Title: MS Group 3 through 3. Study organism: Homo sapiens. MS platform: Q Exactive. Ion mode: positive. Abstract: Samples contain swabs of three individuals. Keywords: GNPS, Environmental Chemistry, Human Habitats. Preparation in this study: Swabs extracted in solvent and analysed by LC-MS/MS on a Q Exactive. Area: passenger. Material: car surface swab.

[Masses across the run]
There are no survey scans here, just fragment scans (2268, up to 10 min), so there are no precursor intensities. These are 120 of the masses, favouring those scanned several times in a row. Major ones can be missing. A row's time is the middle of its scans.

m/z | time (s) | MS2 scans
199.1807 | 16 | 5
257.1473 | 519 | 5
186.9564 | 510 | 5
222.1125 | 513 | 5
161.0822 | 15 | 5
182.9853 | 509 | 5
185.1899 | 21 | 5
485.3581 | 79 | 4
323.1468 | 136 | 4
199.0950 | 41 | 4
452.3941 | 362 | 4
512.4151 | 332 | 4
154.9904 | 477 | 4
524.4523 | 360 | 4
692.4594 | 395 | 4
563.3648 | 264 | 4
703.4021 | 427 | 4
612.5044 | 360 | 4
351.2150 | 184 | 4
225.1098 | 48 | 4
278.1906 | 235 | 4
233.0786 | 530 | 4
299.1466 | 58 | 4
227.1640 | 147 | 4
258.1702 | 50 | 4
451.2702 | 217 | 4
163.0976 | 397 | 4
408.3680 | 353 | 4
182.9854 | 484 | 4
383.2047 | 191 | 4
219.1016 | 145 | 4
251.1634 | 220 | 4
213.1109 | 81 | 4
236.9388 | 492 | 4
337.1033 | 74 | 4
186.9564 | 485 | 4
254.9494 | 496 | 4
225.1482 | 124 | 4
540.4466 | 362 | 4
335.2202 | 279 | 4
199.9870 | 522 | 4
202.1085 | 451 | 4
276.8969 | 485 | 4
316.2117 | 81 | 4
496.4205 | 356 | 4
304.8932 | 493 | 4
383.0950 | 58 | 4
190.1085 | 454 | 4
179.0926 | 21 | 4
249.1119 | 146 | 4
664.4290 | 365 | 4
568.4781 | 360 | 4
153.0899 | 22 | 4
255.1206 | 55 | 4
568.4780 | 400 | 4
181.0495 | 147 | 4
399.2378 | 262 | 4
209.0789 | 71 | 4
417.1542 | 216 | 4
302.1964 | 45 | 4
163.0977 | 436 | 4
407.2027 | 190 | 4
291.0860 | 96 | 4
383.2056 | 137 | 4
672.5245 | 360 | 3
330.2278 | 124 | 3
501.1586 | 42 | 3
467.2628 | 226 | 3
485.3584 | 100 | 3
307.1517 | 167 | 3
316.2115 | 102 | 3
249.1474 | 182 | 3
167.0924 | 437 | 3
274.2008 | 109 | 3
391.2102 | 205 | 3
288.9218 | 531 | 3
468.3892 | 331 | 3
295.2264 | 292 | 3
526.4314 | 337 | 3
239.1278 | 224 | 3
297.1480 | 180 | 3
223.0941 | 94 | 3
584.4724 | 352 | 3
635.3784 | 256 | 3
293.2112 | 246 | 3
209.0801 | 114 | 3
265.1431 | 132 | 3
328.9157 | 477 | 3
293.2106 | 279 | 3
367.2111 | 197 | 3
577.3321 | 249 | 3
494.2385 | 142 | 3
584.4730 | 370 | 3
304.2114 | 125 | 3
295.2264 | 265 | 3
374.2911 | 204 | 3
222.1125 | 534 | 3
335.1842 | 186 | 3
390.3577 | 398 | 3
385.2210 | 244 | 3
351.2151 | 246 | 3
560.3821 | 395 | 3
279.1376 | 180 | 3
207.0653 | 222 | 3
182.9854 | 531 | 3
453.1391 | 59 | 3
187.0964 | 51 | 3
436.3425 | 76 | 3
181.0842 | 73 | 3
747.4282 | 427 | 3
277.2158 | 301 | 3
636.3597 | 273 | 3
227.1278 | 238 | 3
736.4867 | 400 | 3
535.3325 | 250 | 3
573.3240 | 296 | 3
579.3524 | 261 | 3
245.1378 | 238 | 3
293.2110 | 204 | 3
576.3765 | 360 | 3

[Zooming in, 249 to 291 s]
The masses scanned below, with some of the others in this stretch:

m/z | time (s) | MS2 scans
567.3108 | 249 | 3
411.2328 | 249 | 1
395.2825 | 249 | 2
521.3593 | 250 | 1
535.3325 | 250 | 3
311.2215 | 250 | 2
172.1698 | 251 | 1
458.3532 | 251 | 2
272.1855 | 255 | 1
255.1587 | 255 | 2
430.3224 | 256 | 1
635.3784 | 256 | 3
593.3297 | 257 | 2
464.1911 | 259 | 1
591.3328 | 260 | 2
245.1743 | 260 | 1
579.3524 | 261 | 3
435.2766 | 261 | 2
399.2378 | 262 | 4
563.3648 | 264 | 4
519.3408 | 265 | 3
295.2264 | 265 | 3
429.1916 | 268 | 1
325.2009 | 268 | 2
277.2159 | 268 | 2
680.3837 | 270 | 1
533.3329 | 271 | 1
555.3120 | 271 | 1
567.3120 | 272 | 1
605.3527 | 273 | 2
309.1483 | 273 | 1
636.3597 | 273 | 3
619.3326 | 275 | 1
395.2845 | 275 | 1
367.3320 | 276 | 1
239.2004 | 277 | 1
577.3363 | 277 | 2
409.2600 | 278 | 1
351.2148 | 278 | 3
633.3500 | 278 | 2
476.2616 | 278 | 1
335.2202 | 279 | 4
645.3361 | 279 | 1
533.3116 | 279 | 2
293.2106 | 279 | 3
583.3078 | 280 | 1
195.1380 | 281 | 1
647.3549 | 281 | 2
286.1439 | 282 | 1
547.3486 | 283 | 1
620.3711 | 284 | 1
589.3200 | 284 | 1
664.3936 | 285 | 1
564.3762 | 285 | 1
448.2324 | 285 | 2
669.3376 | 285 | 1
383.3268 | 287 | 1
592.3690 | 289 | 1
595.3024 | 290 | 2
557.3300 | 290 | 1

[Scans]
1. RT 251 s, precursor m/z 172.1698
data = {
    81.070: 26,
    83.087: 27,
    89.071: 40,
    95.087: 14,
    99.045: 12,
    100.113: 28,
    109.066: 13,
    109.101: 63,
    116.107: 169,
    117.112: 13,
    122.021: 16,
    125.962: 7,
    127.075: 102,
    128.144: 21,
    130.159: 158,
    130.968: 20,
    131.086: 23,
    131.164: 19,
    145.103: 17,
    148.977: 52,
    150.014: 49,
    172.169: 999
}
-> C10H22NO+; most likely C10H21NO as [M+H]+. No structure assigned.
Fragment ions: 172.169 C10H22NO+ (precursor); 130.159 C8H20N+ loss of C2H2O; 128.144 C8H18N+ loss of C2H4O; 116.107 C6H14NO+ loss of C4H8; 109.101 C8H13+; 100.113 C6H14N+ loss of C4H8O; 81.070 C6H9+

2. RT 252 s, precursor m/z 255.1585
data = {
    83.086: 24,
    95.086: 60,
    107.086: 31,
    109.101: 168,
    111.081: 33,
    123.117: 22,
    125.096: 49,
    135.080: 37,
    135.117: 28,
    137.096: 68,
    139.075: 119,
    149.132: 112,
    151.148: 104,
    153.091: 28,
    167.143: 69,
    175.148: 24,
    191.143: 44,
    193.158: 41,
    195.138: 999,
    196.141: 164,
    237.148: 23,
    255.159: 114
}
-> The ion is C14H23O4+.
Fragment ions: 255.159 C14H23O4+ (precursor); 195.138 C12H19O2+ loss of C2H4O2; 193.158 C13H21O+ loss of CH2O3; 191.143 C13H19O+ loss of CH2O2 + H2O; 167.143 C11H19O+ loss of C3H4O3; 151.148 C11H19+; 149.132 C11H17+; 139.075 C8H11O2+; 137.096 C9H13O+; 109.101 C8H13+; 95.086 C7H11+

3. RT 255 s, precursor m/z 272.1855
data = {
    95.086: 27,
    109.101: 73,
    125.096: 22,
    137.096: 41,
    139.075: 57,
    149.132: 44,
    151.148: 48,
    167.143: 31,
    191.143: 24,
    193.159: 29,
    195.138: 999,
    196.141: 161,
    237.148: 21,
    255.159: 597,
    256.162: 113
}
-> The ion is C14H26NO4+.
Fragment ions: 255.159 C14H23O4+ loss of NH3; 195.138 C12H19O2+ loss of C2H7NO2; 151.148 C11H19+; 149.132 C11H17+; 139.075 C8H11O2+; 137.096 C9H13O+; 109.101 C8H13+

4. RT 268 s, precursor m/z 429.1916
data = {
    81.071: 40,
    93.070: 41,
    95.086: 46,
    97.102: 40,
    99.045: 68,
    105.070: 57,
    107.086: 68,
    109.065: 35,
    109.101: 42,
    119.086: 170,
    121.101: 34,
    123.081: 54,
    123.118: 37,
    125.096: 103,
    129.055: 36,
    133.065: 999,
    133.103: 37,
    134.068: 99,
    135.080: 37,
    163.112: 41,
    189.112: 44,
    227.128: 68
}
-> The ion is C24H29O7+.
Fragment ions: 227.128 C12H19O4+; 189.112 C9H17O4+; 163.112 C11H15O+; 133.065 C9H9O+; 119.086 C9H11+; 109.101 C8H13+; 107.086 C8H11+; 105.070 C8H9+; 99.045 C5H7O2+; 97.102 C7H13+; 95.086 C7H11+; 93.070 C7H9+

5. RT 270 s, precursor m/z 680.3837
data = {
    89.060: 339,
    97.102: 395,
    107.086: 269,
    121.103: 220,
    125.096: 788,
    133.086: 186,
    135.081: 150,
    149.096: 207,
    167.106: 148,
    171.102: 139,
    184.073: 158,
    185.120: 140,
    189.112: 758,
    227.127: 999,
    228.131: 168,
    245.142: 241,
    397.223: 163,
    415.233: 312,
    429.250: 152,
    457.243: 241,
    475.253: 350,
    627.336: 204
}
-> The ion is C32H58NO14+.
Fragment ions: 627.336 C32H51O12+ loss of 2 H2O + NH3; 475.253 C23H39O10+; 457.243 C23H37O9+; 429.250 C22H37O8+; 415.233 C21H35O8+; 397.223 C21H33O7+; 245.142 C15H19NO2+•; 227.127 C12H19O4+; 189.112 C9H17O4+; 185.120 C13H15N+•; 171.102 C9H15O3+; 167.106 C10H15O2+; 149.096 C10H13O+; 133.086 C6H13O3+; 107.086 C8H11+; 97.102 C7H13+; 89.060 C4H9O2+

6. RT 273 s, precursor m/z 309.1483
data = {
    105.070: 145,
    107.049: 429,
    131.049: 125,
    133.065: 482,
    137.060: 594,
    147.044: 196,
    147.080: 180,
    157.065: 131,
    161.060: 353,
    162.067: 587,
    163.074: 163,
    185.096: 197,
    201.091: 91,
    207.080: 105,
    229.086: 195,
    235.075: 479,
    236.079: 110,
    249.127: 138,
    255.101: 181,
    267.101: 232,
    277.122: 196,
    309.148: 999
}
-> The ion is C20H21O3+.
Fragment ions: 309.148 C20H21O3+ (precursor); 277.122 C19H17O2+ loss of CH4O; 267.101 C17H15O3+ loss of C3H6; 255.101 C16H15O3+ loss of C4H6; 249.127 C18H17O+ loss of C2H4O2; 235.075 C16H11O2+ loss of C4H10O; 229.086 C14H13O3+ loss of C6H8; 207.080 C15H11O+; 201.091 C13H13O2+; 185.096 C13H13O+; 162.067 C10H10O2+•; 161.060 C10H9O2+; 157.065 C11H9O+; 147.080 C10H11O+; 147.044 C9H7O2+; 137.060 C8H9O2+; 133.065 C9H9O+; 131.049 C9H7O+; 107.049 C7H7O+; 105.070 C8H9+

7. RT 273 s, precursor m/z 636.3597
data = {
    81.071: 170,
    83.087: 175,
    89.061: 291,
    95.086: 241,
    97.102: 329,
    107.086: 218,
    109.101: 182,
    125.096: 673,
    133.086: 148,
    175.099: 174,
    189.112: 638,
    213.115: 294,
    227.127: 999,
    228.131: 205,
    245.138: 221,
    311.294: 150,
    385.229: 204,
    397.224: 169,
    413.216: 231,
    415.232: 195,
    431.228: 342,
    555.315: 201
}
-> The ion is C30H54NO13+.
Fragment ions: 555.315 C29H47O10+; 431.228 C21H35O9+; 415.232 C21H35O8+; 413.216 C21H33O8+; 397.224 C21H33O7+; 311.294 C20H39O2+; 245.138 C12H21O5+; 227.127 C12H19O4+; 213.115 C14H15NO+•; 189.112 C9H17O4+; 175.099 C11H13NO+•; 133.086 C6H13O3+; 109.101 C8H13+; 107.086 C8H11+; 97.102 C7H13+; 95.086 C7H11+; 81.071 C6H9+

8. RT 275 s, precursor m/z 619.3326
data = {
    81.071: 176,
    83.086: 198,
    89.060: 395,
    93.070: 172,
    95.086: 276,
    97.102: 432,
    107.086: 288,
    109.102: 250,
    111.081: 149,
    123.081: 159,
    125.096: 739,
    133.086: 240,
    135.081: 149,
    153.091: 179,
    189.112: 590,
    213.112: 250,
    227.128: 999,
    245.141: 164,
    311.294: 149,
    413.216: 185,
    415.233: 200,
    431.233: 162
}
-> Best ion formula, uncertain: C30H51O13+. A better scan would help confirm this.
Fragment ions: 415.233 C21H35O8+; 413.216 C21H33O8+; 311.294 C20H39O2+; 227.128 C12H19O4+; 213.112 C11H17O4+; 189.112 C9H17O4+; 153.091 C9H13O2+; 133.086 C6H13O3+; 111.081 C7H11O+; 109.102 C8H13+; 107.086 C8H11+; 97.102 C7H13+; 95.086 C7H11+; 93.070 C7H9+; 89.060 C4H9O2+; 83.086 C6H11+; 81.071 C6H9+

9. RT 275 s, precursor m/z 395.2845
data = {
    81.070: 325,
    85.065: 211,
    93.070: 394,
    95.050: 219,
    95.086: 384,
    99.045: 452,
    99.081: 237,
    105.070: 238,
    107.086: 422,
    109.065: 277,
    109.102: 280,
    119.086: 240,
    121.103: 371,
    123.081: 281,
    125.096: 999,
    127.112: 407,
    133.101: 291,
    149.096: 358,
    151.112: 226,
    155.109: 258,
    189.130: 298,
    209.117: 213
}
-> By mass alone: 133.101 C10H13+, 119.086 C9H11+, 109.102 C8H13+, 109.065 C7H9O+, 107.086 C8H11+, 105.070 C8H9+, 99.081 C6H11O+, 99.045 C5H7O2+, 95.086 C7H11+, 95.050 C6H7O+, 93.070 C7H9+, 85.065 C5H9O+, 81.070 C6H9+.

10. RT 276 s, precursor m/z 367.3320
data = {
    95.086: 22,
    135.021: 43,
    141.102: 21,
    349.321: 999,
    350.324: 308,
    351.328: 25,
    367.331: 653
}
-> C22H43N2O2+; most likely C22H42N2O2 as [M+H]+. No structure assigned.
Chance of each structure for C22H42N2O2 [M+H]+: 12-hydroxy-N-pyrrolidin-1-yloctadec-9-enamide, CCCCCCC(O)CC=CCCCCCCCC(=O)NN1CCCC1 0.14; CCCCCCC(O)CC=CCCCCCCCC1=NCCN1CCO (in silico) 0.05; CCCCCCC(O)CC=CCCCCCCCC(=O)N1CCNCC1 (in silico) 0.03; none of these 0.78
Fragment ions: 367.331 C22H43N2O2+ (precursor); 349.321 C22H41N2O+ loss of H2O

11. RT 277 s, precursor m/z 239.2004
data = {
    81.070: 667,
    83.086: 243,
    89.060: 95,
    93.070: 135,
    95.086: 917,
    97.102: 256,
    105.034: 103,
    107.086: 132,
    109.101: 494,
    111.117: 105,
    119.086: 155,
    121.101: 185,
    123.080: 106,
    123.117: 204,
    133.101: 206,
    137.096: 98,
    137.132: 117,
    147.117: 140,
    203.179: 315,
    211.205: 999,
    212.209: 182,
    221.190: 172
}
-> The ion is C15H27O2+.
Fragment ions: 221.190 C15H25O+ loss of H2O; 211.205 C14H27O+ loss of CO; 203.179 C15H23+ loss of 2 H2O; 137.132 C10H17+; 137.096 C9H13O+; 123.117 C9H15+; 121.101 C9H13+; 119.086 C9H11+; 111.117 C8H15+; 109.101 C8H13+; 107.086 C8H11+; 97.102 C7H13+; 95.086 C7H11+; 93.070 C7H9+; 83.086 C6H11+; 81.070 C6H9+

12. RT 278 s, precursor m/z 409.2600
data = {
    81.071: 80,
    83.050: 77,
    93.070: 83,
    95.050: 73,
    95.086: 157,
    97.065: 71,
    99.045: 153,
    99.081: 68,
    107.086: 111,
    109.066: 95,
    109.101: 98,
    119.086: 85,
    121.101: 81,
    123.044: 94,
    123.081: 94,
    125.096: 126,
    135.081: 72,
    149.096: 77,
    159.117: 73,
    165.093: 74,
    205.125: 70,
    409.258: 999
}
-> By mass alone: 159.117 C12H15+, 149.096 C10H13O+, 121.101 C9H13+, 119.086 C9H11+, 109.101 C8H13+, 107.086 C8H11+, 99.081 C6H11O+, 99.045 C5H7O2+, 97.065 C6H9O+, 95.086 C7H11+, 95.050 C6H7O+, 93.070 C7H9+, 83.050 C5H7O+. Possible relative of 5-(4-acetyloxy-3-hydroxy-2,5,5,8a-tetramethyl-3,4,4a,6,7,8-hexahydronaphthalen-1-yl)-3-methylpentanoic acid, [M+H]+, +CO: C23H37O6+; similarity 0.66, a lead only.

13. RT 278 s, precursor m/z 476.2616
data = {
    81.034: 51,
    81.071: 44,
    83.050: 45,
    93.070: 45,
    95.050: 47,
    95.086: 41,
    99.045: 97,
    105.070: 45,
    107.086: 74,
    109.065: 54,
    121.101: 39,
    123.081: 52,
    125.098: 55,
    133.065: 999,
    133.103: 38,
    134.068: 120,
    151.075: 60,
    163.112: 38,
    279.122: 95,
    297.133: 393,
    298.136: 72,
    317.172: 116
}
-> By mass alone: 109.065 C7H9O+, 107.086 C8H11+, 99.045 C5H7O2+, 81.034 C5H5O+.

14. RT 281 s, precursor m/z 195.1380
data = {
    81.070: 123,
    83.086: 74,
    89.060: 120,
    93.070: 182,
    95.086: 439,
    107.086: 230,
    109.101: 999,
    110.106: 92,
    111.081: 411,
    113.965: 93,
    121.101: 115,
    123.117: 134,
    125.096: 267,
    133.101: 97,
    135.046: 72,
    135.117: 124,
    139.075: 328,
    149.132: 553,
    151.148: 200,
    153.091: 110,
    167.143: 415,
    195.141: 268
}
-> C12H19O2+; most likely C12H18O2 as [M+H]+. No structure assigned.
Fragment ions: 167.143 C11H19O+ loss of CO; 153.091 C9H13O2+ loss of C3H6; 151.148 C11H19+ loss of CO2; 149.132 C11H17+ loss of CH2O2; 139.075 C8H11O2+ loss of C4H8; 135.117 C10H15+ loss of C2H4O2; 133.101 C10H13+ loss of C2H6O2; 123.117 C9H15+ loss of C3H4O2; 121.101 C9H13+ loss of C3H6O2; 111.081 C7H11O+ loss of C5H8O; 109.101 C8H13+ loss of C4H6O2; 107.086 C8H11+ loss of C4H8O2; 95.086 C7H11+; 93.070 C7H9+; 83.086 C6H11+; 81.070 C6H9+

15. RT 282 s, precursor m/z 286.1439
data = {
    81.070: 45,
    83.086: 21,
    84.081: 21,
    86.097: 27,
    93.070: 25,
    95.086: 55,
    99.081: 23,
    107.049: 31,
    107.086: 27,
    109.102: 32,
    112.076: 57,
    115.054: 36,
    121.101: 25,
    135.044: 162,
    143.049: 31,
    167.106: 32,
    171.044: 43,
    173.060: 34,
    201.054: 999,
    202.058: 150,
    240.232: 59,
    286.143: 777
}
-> The ion is C17H20NO3+.
Fragment ions: 286.143 C17H20NO3+ (precursor); 201.054 C12H9O3+ loss of C5H11N; 171.044 C11H7O2+; 135.044 C8H7O2+; 112.076 C6H10NO+; 95.086 C7H11+; 81.070 C6H9+

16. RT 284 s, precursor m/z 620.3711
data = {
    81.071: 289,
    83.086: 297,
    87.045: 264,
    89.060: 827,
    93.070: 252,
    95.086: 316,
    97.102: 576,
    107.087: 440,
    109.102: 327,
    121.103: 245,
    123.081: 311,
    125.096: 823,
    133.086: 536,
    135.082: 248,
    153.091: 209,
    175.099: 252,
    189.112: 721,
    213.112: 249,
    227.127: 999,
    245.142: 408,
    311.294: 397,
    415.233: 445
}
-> By mass alone: 109.102 C8H13+, 97.102 C7H13+, 95.086 C7H11+, 93.070 C7H9+, 89.060 C4H9O2+, 87.045 C4H7O2+, 83.086 C6H11+.

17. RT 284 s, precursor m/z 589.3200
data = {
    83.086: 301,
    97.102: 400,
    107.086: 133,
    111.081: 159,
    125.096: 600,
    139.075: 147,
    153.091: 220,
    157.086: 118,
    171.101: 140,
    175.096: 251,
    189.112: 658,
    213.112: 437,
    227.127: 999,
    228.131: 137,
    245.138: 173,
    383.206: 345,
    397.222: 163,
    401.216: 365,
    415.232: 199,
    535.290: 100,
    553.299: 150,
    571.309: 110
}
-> Best ion formula, uncertain: C29H49O12+.
Fragment ions: 571.309 C29H47O11+ loss of H2O; 553.299 C29H45O10+ loss of 2 H2O; 535.290 C29H43O9+ loss of 3 H2O; 415.232 C21H35O8+; 401.216 C20H33O8+; 397.222 C21H33O7+; 383.206 C20H31O7+; 245.138 C12H21O5+; 227.127 C12H19O4+; 213.112 C11H17O4+; 189.112 C9H17O4+; 175.096 C8H15O4+; 171.101 C9H15O3+; 157.086 C8H13O3+; 153.091 C9H13O2+; 139.075 C8H11O2+; 111.081 C7H11O+; 107.086 C8H11+; 97.102 C7H13+; 83.086 C6H11+

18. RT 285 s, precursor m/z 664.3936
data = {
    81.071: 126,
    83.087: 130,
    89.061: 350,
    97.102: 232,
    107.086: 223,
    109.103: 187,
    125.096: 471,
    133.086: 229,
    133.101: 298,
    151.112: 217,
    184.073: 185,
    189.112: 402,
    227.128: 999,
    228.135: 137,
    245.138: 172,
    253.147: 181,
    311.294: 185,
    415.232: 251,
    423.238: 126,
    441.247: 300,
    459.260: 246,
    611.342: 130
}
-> C32H58NO13+; most likely C32H54O13 as [M+NH4]+. No structure assigned.
Fragment ions: 611.342 C32H51O11+ loss of 2 H2O + NH3; 459.260 C23H39O9+; 441.247 C23H37O8+; 415.232 C21H35O8+; 311.294 C20H39O2+; 253.147 C17H19NO+•; 245.138 C12H21O5+; 227.128 C12H19O4+; 189.112 C9H17O4+; 151.112 C10H15O+; 133.101 C10H13+; 133.086 C6H13O3+; 107.086 C8H11+; 97.102 C7H13+

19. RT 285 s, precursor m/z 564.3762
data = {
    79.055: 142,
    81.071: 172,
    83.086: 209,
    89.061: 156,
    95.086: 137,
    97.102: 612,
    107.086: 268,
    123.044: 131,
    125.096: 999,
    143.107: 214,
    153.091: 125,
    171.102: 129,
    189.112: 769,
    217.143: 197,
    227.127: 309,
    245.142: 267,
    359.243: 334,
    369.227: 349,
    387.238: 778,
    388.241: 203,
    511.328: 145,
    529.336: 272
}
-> The ion is C28H54NO10+.
Fragment ions: 529.336 C28H49O9+ loss of H2O + NH3; 511.328 C28H47O8+ loss of 2 H2O + NH3; 387.238 C20H35O7+; 359.243 C19H35O6+; 245.142 C15H19NO2+•; 227.127 C12H19O4+; 217.143 C11H21O4+; 189.112 C9H17O4+; 171.102 C9H15O3+; 153.091 C9H13O2+; 143.107 C8H15O2+; 123.044 C7H7O2+; 107.086 C8H11+; 97.102 C7H13+; 95.086 C7H11+; 83.086 C6H11+; 79.055 C6H7+

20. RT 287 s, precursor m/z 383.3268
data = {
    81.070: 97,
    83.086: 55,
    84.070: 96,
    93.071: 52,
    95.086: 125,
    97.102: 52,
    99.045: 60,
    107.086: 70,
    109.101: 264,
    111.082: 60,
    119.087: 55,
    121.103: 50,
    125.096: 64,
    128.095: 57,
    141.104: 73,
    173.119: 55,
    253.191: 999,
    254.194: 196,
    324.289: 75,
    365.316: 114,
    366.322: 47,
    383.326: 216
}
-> Best ion formula, uncertain: C22H43N2O3+.
Fragment ions: 383.326 C22H43N2O3+ (precursor); 365.316 C22H41N2O2+ loss of H2O; 324.289 C20H38NO2+ loss of C2H5NO; 253.191 C14H25N2O2+; 109.101 C8H13+; 107.086 C8H11+; 99.045 C5H7O2+; 97.102 C7H13+; 95.086 C7H11+; 83.086 C6H11+; 81.070 C6H9+

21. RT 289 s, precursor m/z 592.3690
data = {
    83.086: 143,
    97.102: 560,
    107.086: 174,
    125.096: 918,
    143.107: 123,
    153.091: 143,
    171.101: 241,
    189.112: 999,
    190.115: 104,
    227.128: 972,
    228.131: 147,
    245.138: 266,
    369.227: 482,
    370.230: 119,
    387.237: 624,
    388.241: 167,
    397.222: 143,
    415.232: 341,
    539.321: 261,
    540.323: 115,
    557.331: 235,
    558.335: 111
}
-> C29H54NO11+; most likely C29H50O11 as [M+NH4]+. No structure assigned.
Fragment ions: 557.331 C29H49O10+ loss of H2O + NH3; 539.321 C29H47O9+ loss of 2 H2O + NH3; 415.232 C21H35O8+; 387.237 C20H35O7+; 369.227 C20H33O6+; 245.138 C12H21O5+; 227.128 C12H19O4+; 189.112 C9H17O4+; 171.101 C9H15O3+; 153.091 C9H13O2+; 143.107 C8H15O2+; 107.086 C8H11+; 97.102 C7H13+; 83.086 C6H11+

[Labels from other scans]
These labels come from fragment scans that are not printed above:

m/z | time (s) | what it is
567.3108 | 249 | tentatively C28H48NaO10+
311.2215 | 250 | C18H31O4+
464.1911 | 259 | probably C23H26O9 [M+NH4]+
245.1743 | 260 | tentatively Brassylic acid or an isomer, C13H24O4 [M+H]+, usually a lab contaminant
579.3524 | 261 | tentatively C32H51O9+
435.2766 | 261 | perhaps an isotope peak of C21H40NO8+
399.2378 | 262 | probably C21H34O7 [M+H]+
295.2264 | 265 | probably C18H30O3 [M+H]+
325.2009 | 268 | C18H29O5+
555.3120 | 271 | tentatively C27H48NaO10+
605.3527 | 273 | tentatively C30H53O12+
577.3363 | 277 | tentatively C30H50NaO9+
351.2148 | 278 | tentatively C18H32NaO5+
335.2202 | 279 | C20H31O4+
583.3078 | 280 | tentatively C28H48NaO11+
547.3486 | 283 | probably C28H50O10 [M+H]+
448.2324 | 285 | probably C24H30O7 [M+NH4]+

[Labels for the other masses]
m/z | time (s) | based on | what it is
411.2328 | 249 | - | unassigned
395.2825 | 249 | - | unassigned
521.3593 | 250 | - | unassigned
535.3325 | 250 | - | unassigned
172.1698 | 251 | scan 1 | probably C10H21NO [M+H]+
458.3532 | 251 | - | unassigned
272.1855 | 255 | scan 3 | C14H26NO4+
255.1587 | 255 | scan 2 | C14H23O4+
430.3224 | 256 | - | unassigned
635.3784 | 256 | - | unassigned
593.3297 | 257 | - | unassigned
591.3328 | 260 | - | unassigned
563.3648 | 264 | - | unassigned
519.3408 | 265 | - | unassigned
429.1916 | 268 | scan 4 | C24H29O7+
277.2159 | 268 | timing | probably [M+H-H2O]+ of the molecule that gives 295.2264 (C18H30O3)
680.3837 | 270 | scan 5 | C32H58NO14+
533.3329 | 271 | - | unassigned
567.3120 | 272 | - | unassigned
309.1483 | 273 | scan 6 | C20H21O3+
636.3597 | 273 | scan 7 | C30H54NO13+
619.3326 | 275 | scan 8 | tentatively C30H51O13+
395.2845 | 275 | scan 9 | unassigned
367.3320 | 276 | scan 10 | probably C22H42N2O2 [M+H]+
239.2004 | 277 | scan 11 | C15H27O2+
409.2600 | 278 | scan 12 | unassigned
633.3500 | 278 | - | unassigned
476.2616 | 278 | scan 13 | unassigned
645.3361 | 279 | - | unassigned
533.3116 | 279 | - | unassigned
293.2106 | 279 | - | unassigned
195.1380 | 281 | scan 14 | probably C12H18O2 [M+H]+
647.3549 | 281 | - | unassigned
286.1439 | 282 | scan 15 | C17H20NO3+
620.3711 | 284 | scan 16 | unassigned
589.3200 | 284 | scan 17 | tentatively C29H49O12+
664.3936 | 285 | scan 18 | probably C32H54O13 [M+NH4]+
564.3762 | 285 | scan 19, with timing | probably [M+NH4]+ of the molecule that gives 547.3486 (C28H50O10)
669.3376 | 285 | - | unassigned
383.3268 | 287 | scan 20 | tentatively C22H43N2O3+
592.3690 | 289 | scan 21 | probably C29H50O11 [M+NH4]+
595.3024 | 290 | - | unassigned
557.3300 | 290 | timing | probably [M+H-H2O]+ of the molecule that gives 592.3690 (C29H50O11)

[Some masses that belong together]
- At 265 s, 2 masses probably come from one molecule, C18H30O3: 295.2264 [M+H]+ and 277.2159 [M+H-H2O]+.
- At 283 s, 2 masses probably come from one molecule, C28H50O10: 547.3486 [M+H]+ and 564.3762 [M+NH4]+.
- At 289 s, 2 masses probably come from one molecule, C29H50O11: 592.3690 [M+NH4]+ and 557.3300 [M+H-H2O]+.